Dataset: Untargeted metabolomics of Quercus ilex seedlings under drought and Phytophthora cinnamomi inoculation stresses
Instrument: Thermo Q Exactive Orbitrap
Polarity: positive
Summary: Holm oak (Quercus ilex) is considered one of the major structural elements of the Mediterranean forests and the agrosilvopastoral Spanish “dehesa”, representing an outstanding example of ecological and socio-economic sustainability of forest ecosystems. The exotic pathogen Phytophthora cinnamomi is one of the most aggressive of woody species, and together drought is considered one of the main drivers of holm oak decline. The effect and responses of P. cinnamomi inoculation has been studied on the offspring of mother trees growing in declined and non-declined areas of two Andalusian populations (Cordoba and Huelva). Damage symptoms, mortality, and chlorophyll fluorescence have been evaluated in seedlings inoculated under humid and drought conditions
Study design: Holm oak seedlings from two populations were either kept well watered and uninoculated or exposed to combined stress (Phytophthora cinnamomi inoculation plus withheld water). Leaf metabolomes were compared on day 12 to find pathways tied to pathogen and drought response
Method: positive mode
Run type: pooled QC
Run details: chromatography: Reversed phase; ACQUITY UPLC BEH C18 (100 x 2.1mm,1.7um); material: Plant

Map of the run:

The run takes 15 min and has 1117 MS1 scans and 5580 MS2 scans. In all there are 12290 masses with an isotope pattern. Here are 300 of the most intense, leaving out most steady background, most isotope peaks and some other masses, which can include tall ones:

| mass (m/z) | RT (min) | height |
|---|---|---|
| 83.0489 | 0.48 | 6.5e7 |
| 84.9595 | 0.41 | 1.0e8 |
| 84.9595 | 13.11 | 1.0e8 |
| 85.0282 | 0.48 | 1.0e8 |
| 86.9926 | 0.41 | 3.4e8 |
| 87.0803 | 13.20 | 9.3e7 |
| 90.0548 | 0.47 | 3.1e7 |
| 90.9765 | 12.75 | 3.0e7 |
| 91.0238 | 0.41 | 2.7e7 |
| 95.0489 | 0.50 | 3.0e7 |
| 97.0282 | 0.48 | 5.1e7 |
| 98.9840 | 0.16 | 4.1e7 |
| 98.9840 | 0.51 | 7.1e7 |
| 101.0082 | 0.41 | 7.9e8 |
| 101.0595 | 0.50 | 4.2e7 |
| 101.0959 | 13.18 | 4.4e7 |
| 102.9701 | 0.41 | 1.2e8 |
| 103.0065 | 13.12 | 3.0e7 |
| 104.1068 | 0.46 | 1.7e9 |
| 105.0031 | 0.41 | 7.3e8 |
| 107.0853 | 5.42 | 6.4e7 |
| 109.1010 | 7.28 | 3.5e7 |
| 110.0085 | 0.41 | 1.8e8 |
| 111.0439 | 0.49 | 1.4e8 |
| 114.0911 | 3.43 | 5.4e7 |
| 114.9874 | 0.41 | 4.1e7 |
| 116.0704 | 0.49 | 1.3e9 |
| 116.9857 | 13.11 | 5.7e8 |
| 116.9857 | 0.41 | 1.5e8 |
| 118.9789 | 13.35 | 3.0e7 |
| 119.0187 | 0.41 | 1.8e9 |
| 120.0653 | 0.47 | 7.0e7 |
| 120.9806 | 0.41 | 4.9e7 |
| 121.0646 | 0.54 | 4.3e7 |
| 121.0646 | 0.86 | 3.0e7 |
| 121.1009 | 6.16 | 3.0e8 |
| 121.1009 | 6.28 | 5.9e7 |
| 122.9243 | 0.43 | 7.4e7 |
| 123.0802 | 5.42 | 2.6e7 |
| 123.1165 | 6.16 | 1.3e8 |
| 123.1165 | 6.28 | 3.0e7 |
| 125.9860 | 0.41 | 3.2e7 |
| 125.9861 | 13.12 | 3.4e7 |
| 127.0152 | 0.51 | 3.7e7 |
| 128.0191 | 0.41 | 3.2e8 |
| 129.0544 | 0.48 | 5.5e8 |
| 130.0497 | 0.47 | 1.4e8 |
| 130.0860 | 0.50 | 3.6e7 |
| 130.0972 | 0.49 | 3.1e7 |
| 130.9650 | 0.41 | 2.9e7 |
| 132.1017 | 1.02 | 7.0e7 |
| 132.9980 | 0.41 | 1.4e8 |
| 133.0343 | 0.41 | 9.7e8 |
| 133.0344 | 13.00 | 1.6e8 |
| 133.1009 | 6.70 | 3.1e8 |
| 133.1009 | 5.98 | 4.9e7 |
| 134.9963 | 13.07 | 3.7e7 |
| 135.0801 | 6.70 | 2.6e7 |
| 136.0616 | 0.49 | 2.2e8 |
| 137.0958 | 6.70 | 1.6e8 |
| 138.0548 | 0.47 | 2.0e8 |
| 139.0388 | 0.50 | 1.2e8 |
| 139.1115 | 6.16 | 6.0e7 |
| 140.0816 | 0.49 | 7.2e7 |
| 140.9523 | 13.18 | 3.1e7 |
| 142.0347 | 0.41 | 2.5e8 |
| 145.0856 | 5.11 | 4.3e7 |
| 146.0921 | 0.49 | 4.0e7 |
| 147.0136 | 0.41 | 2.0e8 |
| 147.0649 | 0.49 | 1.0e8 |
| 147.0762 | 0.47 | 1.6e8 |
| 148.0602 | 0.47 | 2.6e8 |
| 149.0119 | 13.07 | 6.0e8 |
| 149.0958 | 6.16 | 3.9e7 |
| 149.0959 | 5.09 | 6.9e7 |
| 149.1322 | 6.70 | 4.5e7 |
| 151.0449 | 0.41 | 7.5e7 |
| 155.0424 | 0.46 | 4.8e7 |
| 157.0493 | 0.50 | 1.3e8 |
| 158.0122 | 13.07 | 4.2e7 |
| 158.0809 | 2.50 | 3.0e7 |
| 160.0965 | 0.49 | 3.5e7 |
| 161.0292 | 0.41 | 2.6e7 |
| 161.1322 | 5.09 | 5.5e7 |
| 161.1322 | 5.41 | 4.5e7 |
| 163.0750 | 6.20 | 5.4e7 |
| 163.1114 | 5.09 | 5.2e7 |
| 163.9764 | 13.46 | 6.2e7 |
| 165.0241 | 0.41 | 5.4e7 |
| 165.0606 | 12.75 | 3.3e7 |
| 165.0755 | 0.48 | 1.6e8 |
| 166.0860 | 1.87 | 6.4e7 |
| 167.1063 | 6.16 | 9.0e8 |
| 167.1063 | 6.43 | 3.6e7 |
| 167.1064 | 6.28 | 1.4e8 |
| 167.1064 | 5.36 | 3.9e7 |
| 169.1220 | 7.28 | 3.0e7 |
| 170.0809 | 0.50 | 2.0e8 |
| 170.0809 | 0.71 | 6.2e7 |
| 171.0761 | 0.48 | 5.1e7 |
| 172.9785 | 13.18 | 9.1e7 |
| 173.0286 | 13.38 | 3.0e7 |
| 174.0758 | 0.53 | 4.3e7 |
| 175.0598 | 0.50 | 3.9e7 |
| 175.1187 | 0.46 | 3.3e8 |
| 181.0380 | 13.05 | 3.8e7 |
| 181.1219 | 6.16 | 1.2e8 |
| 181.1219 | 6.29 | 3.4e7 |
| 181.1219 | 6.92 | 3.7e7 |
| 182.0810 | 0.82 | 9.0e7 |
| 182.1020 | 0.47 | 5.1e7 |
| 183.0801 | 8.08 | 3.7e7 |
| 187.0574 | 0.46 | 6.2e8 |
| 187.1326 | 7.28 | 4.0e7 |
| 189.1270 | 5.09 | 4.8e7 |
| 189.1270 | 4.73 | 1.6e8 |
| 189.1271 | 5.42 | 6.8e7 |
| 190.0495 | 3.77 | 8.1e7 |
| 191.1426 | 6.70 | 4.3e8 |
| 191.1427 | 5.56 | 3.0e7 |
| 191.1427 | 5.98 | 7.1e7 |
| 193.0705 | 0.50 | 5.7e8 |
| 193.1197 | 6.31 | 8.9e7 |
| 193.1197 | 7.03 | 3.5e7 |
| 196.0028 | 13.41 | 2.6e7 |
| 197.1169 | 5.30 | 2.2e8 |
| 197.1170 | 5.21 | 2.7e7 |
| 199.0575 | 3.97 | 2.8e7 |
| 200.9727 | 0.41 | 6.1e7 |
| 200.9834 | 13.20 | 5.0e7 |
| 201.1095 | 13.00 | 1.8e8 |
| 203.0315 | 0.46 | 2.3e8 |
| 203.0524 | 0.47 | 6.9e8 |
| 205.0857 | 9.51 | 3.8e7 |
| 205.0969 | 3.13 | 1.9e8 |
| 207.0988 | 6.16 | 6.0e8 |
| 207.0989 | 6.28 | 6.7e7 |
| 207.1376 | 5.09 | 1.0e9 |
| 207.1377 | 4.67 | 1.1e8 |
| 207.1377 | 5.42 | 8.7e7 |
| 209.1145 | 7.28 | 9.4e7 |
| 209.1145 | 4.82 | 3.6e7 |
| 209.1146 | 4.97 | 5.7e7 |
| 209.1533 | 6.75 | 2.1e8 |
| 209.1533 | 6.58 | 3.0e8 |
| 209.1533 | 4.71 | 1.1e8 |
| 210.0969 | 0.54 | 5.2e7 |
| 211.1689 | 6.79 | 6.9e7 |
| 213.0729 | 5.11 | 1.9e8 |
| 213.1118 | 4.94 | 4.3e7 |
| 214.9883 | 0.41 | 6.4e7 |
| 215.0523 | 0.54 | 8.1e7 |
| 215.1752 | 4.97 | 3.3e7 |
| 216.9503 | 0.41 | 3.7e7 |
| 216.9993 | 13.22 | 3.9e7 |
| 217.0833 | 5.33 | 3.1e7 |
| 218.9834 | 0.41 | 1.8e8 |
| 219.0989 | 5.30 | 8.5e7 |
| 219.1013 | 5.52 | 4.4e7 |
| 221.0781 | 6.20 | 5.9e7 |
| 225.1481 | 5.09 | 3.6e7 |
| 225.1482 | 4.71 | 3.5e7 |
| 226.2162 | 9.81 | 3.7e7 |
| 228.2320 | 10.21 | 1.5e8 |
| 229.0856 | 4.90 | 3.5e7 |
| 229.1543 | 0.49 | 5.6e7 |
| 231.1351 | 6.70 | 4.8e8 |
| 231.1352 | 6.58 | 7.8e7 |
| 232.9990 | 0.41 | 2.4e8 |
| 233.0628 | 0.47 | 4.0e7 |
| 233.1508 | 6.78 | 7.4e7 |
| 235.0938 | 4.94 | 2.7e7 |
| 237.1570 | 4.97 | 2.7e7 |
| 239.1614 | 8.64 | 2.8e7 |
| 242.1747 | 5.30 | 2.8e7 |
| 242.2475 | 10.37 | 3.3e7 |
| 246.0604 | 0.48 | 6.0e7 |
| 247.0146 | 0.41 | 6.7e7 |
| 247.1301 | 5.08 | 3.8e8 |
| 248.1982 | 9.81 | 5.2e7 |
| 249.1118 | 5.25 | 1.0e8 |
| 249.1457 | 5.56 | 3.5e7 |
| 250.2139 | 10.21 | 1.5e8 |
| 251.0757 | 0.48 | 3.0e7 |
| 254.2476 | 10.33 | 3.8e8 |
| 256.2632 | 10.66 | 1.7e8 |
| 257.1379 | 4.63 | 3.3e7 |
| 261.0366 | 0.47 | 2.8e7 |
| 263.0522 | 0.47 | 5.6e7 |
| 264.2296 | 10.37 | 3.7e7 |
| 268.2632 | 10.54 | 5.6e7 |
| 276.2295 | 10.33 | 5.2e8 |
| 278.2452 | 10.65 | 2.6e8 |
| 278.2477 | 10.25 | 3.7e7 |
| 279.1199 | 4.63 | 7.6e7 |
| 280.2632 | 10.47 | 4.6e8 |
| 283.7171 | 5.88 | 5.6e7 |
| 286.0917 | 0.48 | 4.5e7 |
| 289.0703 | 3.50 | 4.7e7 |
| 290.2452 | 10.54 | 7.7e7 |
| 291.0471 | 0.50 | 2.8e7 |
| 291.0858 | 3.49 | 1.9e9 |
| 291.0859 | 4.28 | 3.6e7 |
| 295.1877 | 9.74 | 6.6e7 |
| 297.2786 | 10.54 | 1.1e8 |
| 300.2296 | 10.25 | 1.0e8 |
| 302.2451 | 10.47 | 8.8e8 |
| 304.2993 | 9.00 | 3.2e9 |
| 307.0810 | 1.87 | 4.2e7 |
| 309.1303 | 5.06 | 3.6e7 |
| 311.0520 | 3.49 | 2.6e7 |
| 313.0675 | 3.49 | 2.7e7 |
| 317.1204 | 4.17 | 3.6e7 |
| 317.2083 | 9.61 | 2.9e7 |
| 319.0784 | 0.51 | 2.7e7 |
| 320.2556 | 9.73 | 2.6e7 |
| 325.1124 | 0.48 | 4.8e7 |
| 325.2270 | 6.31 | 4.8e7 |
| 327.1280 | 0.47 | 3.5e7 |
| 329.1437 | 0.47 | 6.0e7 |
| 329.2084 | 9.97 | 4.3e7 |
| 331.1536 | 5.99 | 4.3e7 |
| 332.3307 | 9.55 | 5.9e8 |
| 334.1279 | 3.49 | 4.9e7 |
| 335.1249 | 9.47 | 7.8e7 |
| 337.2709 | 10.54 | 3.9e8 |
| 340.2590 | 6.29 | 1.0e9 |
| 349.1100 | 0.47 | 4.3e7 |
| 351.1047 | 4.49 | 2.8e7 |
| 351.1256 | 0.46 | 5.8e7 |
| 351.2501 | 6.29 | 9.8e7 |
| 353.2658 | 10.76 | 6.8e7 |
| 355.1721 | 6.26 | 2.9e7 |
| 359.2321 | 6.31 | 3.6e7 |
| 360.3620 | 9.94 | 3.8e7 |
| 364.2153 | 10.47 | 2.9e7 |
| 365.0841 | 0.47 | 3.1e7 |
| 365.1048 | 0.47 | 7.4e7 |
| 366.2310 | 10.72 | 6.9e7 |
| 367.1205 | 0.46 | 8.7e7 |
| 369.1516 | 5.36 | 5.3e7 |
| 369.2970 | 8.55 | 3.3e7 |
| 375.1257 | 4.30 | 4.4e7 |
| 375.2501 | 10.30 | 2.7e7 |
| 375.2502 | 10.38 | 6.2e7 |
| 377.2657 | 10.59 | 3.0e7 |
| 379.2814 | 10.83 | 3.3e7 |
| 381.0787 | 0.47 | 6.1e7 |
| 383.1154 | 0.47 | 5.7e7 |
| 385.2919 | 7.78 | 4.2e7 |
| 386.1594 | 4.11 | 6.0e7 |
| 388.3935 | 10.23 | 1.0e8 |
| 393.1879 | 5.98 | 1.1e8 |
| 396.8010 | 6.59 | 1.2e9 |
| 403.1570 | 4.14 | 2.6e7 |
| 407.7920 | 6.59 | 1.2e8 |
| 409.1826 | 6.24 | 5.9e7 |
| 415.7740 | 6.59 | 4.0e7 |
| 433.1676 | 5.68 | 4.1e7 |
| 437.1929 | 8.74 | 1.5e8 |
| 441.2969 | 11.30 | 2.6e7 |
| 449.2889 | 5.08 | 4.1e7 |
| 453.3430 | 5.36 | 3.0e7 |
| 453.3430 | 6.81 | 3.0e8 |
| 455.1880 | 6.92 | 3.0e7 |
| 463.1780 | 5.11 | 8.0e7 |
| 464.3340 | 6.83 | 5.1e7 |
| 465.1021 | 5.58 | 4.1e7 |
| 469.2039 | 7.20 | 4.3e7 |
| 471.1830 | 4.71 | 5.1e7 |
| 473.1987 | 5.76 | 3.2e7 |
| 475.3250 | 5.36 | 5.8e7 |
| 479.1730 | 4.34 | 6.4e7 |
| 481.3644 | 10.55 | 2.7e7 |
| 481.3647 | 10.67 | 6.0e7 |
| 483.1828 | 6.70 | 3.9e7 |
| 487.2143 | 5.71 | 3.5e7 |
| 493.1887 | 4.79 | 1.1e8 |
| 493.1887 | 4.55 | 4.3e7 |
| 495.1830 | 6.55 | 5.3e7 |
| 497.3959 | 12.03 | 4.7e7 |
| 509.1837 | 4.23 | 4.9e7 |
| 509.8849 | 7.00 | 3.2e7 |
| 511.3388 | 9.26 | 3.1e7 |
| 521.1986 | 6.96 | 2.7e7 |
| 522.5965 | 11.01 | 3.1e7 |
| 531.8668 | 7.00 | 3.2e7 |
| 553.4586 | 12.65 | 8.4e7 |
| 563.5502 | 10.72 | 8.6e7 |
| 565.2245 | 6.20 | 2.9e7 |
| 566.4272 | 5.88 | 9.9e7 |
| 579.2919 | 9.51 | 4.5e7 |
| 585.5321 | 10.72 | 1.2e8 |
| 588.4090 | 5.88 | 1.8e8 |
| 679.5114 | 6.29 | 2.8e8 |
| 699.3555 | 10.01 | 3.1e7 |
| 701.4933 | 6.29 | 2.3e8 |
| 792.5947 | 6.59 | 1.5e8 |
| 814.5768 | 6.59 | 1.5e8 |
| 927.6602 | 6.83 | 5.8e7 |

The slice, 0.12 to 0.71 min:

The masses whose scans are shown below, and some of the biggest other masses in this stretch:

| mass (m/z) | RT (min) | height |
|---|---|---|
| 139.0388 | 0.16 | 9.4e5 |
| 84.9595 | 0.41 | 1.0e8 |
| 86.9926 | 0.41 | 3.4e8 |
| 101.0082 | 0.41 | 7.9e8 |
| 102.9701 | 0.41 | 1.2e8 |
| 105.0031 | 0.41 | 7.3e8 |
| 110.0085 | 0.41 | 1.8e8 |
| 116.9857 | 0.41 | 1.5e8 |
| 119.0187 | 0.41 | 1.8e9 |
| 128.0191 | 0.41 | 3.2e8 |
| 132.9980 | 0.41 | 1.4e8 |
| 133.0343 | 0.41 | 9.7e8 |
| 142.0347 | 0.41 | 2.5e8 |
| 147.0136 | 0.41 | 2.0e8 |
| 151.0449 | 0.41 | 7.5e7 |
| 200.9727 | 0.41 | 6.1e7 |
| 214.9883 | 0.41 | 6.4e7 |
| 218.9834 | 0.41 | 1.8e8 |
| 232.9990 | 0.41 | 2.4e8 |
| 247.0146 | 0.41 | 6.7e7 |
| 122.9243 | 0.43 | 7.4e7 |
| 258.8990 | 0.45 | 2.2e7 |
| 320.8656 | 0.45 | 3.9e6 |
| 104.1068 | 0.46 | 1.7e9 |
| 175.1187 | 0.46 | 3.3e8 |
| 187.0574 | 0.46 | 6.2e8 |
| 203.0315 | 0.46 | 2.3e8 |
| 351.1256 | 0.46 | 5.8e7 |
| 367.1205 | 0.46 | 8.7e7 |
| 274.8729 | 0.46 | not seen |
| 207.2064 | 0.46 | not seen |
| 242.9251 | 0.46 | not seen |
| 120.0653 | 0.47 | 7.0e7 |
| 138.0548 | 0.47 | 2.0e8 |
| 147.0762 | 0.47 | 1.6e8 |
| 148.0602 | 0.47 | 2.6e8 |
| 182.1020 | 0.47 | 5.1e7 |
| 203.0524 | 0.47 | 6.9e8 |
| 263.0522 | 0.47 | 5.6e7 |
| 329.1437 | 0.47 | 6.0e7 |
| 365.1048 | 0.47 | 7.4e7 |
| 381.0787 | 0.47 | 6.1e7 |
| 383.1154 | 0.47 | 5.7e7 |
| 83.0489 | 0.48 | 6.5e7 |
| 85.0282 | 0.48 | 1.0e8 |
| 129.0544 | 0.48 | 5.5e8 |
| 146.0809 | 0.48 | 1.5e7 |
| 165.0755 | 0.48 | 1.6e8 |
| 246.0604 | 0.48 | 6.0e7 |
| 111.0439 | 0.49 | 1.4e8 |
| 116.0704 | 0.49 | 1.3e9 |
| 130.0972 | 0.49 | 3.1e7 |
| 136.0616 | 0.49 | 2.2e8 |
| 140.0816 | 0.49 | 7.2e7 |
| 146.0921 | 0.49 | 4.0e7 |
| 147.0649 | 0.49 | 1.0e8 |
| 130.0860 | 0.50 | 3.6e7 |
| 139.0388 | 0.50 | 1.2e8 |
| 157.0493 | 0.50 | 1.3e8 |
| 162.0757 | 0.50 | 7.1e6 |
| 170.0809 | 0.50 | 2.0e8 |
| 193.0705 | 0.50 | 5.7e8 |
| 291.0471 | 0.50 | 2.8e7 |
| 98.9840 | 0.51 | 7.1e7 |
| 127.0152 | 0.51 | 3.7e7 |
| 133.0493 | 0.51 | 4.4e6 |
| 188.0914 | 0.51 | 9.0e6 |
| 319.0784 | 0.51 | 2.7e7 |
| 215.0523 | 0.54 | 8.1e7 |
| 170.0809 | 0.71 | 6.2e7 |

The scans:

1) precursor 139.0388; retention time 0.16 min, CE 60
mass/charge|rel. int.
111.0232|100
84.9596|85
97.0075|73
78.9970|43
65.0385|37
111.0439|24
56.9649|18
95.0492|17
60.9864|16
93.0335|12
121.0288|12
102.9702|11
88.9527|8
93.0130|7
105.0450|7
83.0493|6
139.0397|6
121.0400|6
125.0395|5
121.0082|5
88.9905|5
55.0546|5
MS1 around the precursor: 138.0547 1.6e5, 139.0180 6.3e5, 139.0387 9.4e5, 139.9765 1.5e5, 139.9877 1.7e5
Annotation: Best ion formula, uncertain: C7H7O3+. May be an in-source fragment. Much of the strong signal is not assigned to this ion. The spectrum may be mixed.

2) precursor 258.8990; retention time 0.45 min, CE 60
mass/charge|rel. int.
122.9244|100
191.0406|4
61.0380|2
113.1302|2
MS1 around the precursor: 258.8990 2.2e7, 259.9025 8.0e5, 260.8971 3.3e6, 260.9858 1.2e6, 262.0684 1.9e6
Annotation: Reads as inorganic or metal-containing ion.

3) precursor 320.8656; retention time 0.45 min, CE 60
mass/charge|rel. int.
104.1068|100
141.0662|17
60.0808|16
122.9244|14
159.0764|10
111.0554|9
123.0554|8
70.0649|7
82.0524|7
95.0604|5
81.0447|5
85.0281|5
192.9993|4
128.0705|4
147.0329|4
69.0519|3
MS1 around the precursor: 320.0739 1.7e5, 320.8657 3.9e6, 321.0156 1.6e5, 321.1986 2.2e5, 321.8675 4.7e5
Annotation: Fragments with one fitting formula: 111.0554 C5H7N2O+, 104.1068 C5H14NO+, 95.0604 C5H7N2+, 81.0447 C4H5N2+, 70.0649 C4H8N+, 60.0808 C3H10N+. Commonly read as 104.1068 (choline), though other structures fit.

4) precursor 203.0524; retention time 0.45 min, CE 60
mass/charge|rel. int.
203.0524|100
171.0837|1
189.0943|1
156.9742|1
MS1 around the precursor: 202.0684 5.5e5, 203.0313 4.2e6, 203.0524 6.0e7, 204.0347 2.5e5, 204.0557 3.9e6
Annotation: Best ion formula, uncertain: C6H12NaO6+. May be an in-source fragment.

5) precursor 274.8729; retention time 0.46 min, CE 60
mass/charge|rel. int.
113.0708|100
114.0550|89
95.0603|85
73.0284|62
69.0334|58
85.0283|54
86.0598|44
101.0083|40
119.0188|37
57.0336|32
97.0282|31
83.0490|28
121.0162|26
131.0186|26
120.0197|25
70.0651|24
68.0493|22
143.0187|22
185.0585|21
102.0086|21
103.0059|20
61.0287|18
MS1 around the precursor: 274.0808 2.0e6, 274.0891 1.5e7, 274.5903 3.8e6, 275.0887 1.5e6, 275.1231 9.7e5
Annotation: Fragments with one fitting formula: 73.0284 C3H5O2+, 70.0651 C4H8N+, 69.0334 C4H5O+, 68.0493 C4H6N+, 61.0287 C2H5O2+, 57.0336 C3H5O+. Commonly read as 70.0651 (proline immonium), though other structures fit.

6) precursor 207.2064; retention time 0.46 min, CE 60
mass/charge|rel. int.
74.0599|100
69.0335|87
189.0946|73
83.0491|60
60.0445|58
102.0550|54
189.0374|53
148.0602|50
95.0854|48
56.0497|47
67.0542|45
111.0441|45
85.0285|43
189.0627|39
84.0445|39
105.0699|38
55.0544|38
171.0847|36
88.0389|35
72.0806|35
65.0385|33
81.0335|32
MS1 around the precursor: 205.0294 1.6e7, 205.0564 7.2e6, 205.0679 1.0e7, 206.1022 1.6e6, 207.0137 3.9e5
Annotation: Not annotated.

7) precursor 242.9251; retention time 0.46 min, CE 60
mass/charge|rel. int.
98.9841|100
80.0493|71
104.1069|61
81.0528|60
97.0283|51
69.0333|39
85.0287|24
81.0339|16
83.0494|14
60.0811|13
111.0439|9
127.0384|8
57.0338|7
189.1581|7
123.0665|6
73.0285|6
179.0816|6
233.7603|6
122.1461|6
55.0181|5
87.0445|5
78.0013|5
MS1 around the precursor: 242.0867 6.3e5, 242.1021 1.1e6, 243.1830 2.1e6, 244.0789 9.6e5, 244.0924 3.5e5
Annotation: No annotation.

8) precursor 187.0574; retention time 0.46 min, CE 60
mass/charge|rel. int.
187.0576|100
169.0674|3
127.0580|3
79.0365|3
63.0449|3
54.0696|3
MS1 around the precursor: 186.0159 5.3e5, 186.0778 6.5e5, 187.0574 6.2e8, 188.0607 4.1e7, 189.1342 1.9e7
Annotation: Composition C6H12NaO5+; not identified further. Another ion of the same compound would help confirm this.

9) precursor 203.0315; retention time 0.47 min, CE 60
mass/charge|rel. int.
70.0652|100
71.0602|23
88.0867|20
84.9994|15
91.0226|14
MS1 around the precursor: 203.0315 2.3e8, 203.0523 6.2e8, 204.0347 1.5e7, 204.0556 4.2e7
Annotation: Elutes with scan 8, and together they fit one molecule, C6H12O5, as [M+Na]+ there and [M+K]+ here. Going by this scan only: Fragments with one fitting formula: 71.0602 C3H7N2+, 70.0652 C4H8N+. Commonly read as 70.0652 (proline immonium), though other structures fit. The spectrum may be mixed.

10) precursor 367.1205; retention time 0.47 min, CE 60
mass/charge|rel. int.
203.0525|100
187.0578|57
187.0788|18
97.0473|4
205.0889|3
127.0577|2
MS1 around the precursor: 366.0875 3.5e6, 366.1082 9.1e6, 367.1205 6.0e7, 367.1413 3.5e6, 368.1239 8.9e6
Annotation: Best ion formula, uncertain: C12H24NaO11+.
Peaks: 187.0578 = C6H12NaO5+ | 203.0525 = C6H12NaO6+

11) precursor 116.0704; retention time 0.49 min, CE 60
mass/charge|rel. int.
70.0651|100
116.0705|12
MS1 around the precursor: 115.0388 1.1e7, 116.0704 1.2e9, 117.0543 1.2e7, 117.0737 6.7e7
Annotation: Composition C5H10NO2+; not identified further. A better scan would help confirm this.
Structure candidates, most likely first: NC(CCCO)C(=O)O as [M+H-H2O]+ 0.24 | Proline, O=C(O)C1CCCN1 as [M+H]+ 0.03 | something else 0.73
Peaks: 70.0651 = C4H8N+ | 116.0705 = C5H10NO2+ (precursor)

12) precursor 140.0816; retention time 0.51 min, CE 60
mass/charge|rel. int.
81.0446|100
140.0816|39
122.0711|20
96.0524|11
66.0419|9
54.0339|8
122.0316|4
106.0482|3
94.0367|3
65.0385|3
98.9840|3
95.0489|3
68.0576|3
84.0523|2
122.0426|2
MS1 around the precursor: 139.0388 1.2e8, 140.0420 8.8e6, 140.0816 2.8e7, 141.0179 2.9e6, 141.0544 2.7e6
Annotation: Tentatively 4-Amino-5-hydroxymethyl-2-methylpyrimidine, Cc1ncc(CO)c(=N)[nH]1 (C6H9N3O, [M+H]+).
Structure candidates for C6H9N3O [M+H]+, most likely first: 4-Amino-5-hydroxymethyl-2-methylpyrimidine, Cc1ncc(CO)c(=N)[nH]1 0.52 | something else 0.48
Peaks: 54.0339 = C3H4N+ | 81.0446 = C4H5N2+ | 122.0711 = C6H8N3+ | 140.0816 = C6H10N3O+ (precursor)

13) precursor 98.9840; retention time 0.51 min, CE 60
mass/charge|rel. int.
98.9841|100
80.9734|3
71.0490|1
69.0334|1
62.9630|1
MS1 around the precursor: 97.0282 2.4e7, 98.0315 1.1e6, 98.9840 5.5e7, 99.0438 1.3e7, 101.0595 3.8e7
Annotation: Reads as inorganic or metal-containing ion.

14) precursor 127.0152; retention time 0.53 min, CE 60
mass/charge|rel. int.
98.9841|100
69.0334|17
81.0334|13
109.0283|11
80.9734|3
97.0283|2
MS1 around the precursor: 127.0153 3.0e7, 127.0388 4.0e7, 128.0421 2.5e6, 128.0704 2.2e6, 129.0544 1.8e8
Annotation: [M+H]+ of C2H7O4P, probably Ethyl dihydrogen phosphate, CCOP(=O)(O)O. The spectrum may be mixed.
Structure candidates for C2H7O4P [M+H]+, most likely first: Ethyl dihydrogen phosphate, CCOP(=O)(O)O 0.71 | CCOO[PH](=O)O (in silico) 0.03 | something else 0.26
Peaks: 98.9841 = H4O4P+

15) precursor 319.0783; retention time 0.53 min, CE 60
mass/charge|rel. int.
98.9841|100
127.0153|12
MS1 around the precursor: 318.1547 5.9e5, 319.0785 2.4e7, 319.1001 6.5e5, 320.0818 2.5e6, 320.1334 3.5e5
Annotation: Ion C9H20O10P+, likely [M+H]+ of C9H19O10P; structure open.
Peaks: 98.9841 = H4O4P+ | 127.0153 = C2H8O4P+

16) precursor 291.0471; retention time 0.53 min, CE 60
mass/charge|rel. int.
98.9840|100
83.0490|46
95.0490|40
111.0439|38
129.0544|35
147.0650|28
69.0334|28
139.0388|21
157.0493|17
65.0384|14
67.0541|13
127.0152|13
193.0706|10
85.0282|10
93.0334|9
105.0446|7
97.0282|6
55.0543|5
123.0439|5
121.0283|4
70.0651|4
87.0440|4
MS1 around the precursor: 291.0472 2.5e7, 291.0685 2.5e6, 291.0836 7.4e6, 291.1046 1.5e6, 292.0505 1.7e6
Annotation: Best ion formula, uncertain: C7H16O10P+.
Structure candidates for C7H15O10P [M+H]+, most likely first: O=C(O)C(O)CC(O)C(O)C(O)COP(=O)(O)O (in silico) 0.15 | something else 0.85
Peaks: 55.0543 = C4H7+ | 65.0384 = C5H5+ | 67.0541 = C5H7+ | 69.0334 = C4H5O+ | 83.0490 = C5H7O+ | 85.0282 = C4H5O2+ | 87.0440 = C4H7O2+ | 93.0334 = C6H5O+ | 95.0490 = C6H7O+ | 97.0282 = C5H5O2+ | 98.9840 = H4O4P+ | 111.0439 = C6H7O2+ | 121.0283 = C7H5O2+ | 123.0439 = C7H7O2+ | 127.0152 = C2H8O4P+ | 129.0544 = C6H9O3+ | 139.0388 = C7H7O3+ | 147.0650 = C6H11O4+ | 157.0493 = C7H9O4+ | 193.0706 = C7H13O6+

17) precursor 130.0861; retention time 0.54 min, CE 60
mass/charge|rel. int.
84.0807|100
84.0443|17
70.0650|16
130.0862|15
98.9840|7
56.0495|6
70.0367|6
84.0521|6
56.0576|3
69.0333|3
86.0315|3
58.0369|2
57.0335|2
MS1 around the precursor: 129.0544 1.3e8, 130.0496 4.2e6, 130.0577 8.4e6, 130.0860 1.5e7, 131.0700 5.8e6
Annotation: Tentatively Pipecolic acid, O=C(O)C1CCCCN1 (C6H11NO2, [M+H]+). Likely class: Carboxylic acids and derivatives. The spectrum may be mixed.
Structure candidates for C6H11NO2 [M+H]+, most likely first: Pipecolic acid, O=C(O)C1CCCCN1 0.67 | something else 0.33
Peaks: 56.0495 = C3H6N+ | 70.0650 = C4H8N+ | 84.0443 = C4H6NO+ | 84.0807 = C5H10N+ | 130.0862 = C6H12NO2+ (precursor)

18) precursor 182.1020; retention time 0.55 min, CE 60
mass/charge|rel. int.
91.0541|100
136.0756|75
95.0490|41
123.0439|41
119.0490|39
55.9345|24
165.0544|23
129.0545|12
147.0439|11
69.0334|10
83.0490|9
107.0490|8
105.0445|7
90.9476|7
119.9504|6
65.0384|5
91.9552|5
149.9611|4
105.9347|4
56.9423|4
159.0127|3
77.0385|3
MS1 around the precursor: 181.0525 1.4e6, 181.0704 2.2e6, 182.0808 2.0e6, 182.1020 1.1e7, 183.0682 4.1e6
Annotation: Appears at about the same time as scan 8, and the two masses fit one molecule, C6H12O5, as [M+Na]+ there and [M+NH4]+ here. That would make the ion C6H16NO5+.

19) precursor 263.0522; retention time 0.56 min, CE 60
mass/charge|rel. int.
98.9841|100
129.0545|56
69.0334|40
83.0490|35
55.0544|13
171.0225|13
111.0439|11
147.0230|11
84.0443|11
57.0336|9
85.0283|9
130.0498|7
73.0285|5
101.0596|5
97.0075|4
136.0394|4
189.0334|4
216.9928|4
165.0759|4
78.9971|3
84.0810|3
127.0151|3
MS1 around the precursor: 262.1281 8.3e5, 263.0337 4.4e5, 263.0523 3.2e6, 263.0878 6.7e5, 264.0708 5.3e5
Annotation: Tentatively Sorbitol-6-phosphate, O=P(O)(O)OCC(O)C(O)C(O)C(O)CO or a related isomer (C6H15O9P, [M+H]+).
Structure candidates for C6H15O9P [M+H]+, most likely first: Sorbitol-6-phosphate, O=P(O)(O)OCC(O)C(O)C(O)C(O)CO 0.45 | O=P(O)(O)OC(CO)C(O)C(O)C(O)CO 0.04 | something else 0.51
Peaks: 55.0544 = C4H7+ | 57.0336 = C3H5O+ | 69.0334 = C4H5O+ | 73.0285 = C3H5O2+ | 83.0490 = C5H7O+ | 85.0283 = C4H5O2+ | 98.9841 = H4O4P+ | 101.0596 = C5H9O2+ | 111.0439 = C6H7O2+ | 129.0545 = C6H9O3+

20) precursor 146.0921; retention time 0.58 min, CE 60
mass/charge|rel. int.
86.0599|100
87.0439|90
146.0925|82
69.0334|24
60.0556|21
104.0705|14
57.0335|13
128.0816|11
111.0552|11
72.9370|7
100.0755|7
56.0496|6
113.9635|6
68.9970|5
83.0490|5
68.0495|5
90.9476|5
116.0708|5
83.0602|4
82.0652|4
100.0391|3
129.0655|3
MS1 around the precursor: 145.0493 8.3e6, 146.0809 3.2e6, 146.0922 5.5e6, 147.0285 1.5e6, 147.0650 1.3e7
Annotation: Ion C5H12N3O2+, likely [M+H]+ of C5H11N3O2; structure open. Likely class: Carboxylic acids and derivatives.
Structure candidates for C5H11N3O2 [M+H]+, most likely first: 4-(hydrazinylmethylideneamino)butanoic acid, NN=CNCCCC(=O)O 0.45 | 4-guanidinobutanoic acid, NC(N)=NCCCC(=O)O 0.29 | something else 0.26
Peaks: 56.0496 = C3H6N+ | 57.0335 = C3H5O+ | 68.0495 = C4H6N+ | 68.9970 = C3HO2+ | 69.0334 = C4H5O+ | 83.0602 = C4H7N2+ | 86.0599 = C4H8NO+ | 87.0439 = C4H7O2+ | 104.0705 = C4H10NO2+ | 111.0552 = C5H7N2O+ | 128.0816 = C5H10N3O+ | 146.0925 = C5H12N3O2+ (precursor)

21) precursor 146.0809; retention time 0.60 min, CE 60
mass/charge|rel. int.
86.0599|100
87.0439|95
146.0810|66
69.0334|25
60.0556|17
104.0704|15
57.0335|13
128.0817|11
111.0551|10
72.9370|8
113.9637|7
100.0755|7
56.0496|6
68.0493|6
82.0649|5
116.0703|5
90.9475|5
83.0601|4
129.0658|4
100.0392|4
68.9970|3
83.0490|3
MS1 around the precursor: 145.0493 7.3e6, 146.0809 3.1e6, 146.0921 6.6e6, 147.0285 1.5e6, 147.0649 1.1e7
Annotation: Composition C6H12NO3+; not identified further. Likely class: Carboxylic acids and derivatives.
Peaks: 56.0496 = C3H6N+ | 57.0335 = C3H5O+ | 68.0493 = C4H6N+ | 69.0334 = C4H5O+ | 82.0649 = C5H8N+ | 86.0599 = C4H8NO+ | 87.0439 = C4H7O2+ | 100.0755 = C5H10NO+ | 104.0704 = C4H10NO2+ | 116.0703 = C5H10NO2+ | 146.0810 = C6H12NO3+ (precursor)

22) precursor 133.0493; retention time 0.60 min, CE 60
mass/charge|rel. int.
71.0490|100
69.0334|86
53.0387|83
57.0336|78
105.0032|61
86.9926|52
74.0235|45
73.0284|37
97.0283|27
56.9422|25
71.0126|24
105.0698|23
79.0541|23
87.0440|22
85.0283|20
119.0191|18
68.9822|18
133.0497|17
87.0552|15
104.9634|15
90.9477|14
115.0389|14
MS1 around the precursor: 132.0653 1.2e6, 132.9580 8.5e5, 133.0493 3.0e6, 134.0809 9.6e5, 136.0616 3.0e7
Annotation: Ion C5H9O4+, likely [M+H]+ of C5H8O4; structure open.
Structure candidates for C5H8O4 [M+H]+, most likely first: O=C1CC(O)C(CO)O1 0.08 | 4,5-dihydroxyoxan-2-one, O=C1CC(O)C(O)CO1 0.07 | Xylosan, OC1C2COC(O2)C1O 0.07 | 3,5-dihydroxyoxan-2-one, O=C1OCC(O)CC1O 0.06 | 4-hydroxy-3-(hydroxymethyl)oxolan-2-one, O=C1OCC(O)C1CO 0.04 | something else 0.68
Peaks: 53.0387 = C4H5+ | 57.0336 = C3H5O+ | 69.0334 = C4H5O+ | 71.0126 = C3H3O2+ | 71.0490 = C4H7O+ | 73.0284 = C3H5O2+ | 85.0283 = C4H5O2+ | 87.0440 = C4H7O2+ | 97.0283 = C5H5O2+ | 115.0389 = C5H7O3+ | 133.0497 = C5H9O4+ (precursor)

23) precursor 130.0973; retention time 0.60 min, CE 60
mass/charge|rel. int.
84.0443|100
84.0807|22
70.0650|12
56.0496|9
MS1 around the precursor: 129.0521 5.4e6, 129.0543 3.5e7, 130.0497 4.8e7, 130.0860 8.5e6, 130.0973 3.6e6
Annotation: Composition C5H12N3O+; not identified further.
Structure candidates for C5H11N3O [M+H]+, most likely first: 4-guanidinobutanal, N=C(N)NCCCC=O 0.24 | 2-hydroxypyrrolidine-1-carboximidamide, N=C(N)N1CCCC1O 0.04 | something else 0.72
Peaks: 56.0496 = C3H6N+ | 70.0650 = C4H8N+ | 84.0443 = C4H6NO+

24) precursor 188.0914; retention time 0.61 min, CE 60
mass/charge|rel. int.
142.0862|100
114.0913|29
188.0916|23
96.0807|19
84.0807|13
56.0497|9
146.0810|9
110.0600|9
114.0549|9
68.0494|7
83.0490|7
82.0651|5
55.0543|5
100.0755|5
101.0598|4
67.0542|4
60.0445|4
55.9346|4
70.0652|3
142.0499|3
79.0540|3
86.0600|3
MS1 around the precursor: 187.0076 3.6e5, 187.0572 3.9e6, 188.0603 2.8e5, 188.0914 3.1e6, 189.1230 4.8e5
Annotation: Ion C8H14NO4+, likely [M+H]+ of C8H13NO4; structure open. Likely class: Carboxylic acids and derivatives.
Peaks: 55.0543 = C4H7+ | 56.0497 = C3H6N+ | 67.0542 = C5H7+ | 68.0494 = C4H6N+ | 82.0651 = C5H8N+ | 83.0490 = C5H7O+ | 84.0807 = C5H10N+ | 96.0807 = C6H10N+ | 100.0755 = C5H10NO+ | 101.0598 = C5H9O2+ | 110.0600 = C6H8NO+ | 114.0549 = C5H8NO2+ | 114.0913 = C6H12NO+ | 142.0862 = C7H12NO2+ | 146.0810 = C6H12NO3+ | 188.0916 = C8H14NO4+ (precursor)

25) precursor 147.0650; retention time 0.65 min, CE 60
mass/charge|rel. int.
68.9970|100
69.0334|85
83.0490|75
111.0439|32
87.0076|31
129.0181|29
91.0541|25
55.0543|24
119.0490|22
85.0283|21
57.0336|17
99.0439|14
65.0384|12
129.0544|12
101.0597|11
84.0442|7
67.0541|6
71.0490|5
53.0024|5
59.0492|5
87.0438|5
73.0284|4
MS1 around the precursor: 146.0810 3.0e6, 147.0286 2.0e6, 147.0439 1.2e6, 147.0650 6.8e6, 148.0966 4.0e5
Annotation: Composition C6H11O4+; not identified further. May be an in-source fragment.
Peaks: 53.0024 = C3HO+ | 55.0543 = C4H7+ | 57.0336 = C3H5O+ | 59.0492 = C3H7O+ | 65.0384 = C5H5+ | 67.0541 = C5H7+ | 68.9970 = C3HO2+ | 69.0334 = C4H5O+ | 71.0490 = C4H7O+ | 73.0284 = C3H5O2+ | 83.0490 = C5H7O+ | 85.0283 = C4H5O2+ | 87.0076 = C3H3O3+ | 87.0438 = C4H7O2+ | 99.0439 = C5H7O2+ | 101.0597 = C5H9O2+ | 111.0439 = C6H7O2+ | 129.0544 = C6H9O3+

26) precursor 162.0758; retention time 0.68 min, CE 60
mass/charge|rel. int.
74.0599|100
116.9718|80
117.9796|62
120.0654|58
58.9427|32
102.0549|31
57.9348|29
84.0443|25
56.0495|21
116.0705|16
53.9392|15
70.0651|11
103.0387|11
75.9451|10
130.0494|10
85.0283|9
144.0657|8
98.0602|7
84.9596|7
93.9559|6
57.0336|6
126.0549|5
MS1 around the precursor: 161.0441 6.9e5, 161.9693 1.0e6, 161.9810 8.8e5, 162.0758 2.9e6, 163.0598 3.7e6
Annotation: Ion C6H12NO4+, likely [M+H]+ of C6H11NO4; structure open.
Structure candidates for C6H11NO4 [M+H]+, most likely first: N-acetyl-threonine, CC(=O)NC(C(=O)O)C(C)O 0.21 | something else 0.79
Peaks: 56.0495 = C3H6N+ | 57.0336 = C3H5O+ | 70.0651 = C4H8N+ | 74.0599 = C3H8NO+ | 84.0443 = C4H6NO+ | 85.0283 = C4H5O2+ | 98.0602 = C5H8NO+ | 102.0549 = C4H8NO2+ | 103.0387 = C4H7O3+ | 116.0705 = C5H10NO2+ | 120.0654 = C4H10NO3+ | 126.0549 = C6H8NO2+ | 130.0494 = C5H8NO3+ | 144.0657 = C6H10NO3+

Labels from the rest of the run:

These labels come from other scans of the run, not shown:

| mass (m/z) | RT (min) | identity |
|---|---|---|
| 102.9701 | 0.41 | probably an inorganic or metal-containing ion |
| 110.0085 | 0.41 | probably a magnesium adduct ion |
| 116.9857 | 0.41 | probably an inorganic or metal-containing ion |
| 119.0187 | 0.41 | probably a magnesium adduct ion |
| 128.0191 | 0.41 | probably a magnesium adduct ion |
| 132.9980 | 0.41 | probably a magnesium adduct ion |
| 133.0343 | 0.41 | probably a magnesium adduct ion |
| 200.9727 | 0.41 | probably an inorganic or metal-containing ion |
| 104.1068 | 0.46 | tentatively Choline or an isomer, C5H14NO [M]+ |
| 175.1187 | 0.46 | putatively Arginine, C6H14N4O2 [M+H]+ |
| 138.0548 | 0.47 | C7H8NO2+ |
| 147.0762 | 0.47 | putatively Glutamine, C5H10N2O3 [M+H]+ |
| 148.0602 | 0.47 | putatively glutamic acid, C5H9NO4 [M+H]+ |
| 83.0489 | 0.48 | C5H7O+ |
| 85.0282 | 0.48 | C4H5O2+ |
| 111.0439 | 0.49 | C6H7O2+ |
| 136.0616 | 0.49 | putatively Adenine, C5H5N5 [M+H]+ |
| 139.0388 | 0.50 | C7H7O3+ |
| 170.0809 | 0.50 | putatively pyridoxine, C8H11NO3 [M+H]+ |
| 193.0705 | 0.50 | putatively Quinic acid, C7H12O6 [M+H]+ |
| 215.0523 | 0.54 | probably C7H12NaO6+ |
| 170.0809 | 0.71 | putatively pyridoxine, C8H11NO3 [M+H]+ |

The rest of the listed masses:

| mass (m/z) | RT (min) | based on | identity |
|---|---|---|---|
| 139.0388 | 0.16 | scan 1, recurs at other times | tentatively C7H7O3+ (the spectrum may be mixed) (perhaps background, or a peak's tail) |
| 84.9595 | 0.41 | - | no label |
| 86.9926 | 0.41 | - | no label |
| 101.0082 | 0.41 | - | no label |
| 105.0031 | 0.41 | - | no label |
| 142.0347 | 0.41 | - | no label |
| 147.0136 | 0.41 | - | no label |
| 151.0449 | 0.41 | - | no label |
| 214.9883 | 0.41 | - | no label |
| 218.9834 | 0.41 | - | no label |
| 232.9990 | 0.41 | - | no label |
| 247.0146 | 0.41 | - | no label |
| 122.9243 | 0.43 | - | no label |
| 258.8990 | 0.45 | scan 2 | probably an inorganic or metal-containing ion |
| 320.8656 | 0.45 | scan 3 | no label |
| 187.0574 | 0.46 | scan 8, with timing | probably [M+Na]+ of the molecule that gives 182.1020 (tentatively C6H12O5) |
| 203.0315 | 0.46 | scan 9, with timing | probably [M+K]+ of the molecule that gives 182.1020 (tentatively C6H12O5) |
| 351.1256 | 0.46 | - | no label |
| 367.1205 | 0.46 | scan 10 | tentatively C12H24NaO11+ |
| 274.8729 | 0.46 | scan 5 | no label |
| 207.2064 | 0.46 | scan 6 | no label |
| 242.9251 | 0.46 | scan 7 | no label |
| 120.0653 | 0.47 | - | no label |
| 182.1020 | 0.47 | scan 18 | tentatively C6H16NO5+ (the spectrum may be mixed), which with 165.0755, 187.0574, 203.0315 and 129.0544 fits [M+NH4]+ of C6H12O5 |
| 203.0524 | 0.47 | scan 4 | tentatively C6H12NaO6+ |
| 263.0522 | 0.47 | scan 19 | tentatively Sorbitol-6-phosphate or an isomer, C6H15O9P [M+H]+ |
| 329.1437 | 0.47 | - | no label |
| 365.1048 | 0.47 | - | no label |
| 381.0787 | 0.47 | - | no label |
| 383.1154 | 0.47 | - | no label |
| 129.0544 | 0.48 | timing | probably [M+H-2H2O]+ of the molecule that gives 182.1020 (tentatively C6H12O5) |
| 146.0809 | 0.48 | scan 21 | C6H12NO3+ |
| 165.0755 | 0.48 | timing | probably [M+H]+ of the molecule that gives 182.1020 (tentatively C6H12O5) |
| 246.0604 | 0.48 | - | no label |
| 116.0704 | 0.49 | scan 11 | probably C5H10NO2+ |
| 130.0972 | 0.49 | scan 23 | C5H12N3O+ |
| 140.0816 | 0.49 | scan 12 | tentatively 4-Amino-5-hydroxymethyl-2-methylpyrimidine, C6H9N3O [M+H]+ |
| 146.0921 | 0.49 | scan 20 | probably C5H11N3O2 [M+H]+ |
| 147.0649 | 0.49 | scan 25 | C6H11O4+ |
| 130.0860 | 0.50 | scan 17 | tentatively Pipecolic acid, C6H11NO2 [M+H]+ (the spectrum may be mixed) |
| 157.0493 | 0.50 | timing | probably [M+H-2H2O]+ of the molecule that gives 193.0705 (putatively Quinic acid) |
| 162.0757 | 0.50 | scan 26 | probably C6H11NO4 [M+H]+ |
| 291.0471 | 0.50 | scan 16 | tentatively C7H16O10P+ |
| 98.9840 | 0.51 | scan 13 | probably an inorganic or metal-containing ion |
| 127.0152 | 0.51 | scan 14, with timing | likely Ethyl dihydrogen phosphate, C2H7O4P [M+H]+ (the spectrum may be mixed), though it may just be an in-source fragment of the molecule that gives 319.0784 (C9H19O10P) |
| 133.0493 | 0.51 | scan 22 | probably C5H8O4 [M+H]+ |
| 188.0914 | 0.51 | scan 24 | probably C8H13NO4 [M+H]+ |
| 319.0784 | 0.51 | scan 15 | probably C9H19O10P [M+H]+ |

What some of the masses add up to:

- At 0.47 min, 5 masses probably come from one molecule, C6H12O5: 182.1020 [M+NH4]+, 165.0755 [M+H]+, 187.0574 [M+Na]+, 203.0315 [M+K]+ and 129.0544 [M+H-2H2O]+.
- At 0.50 min, 2 masses probably come from one molecule, putatively Quinic acid (C7H12O6): 193.0705 [M+H]+ and 157.0493 [M+H-2H2O]+.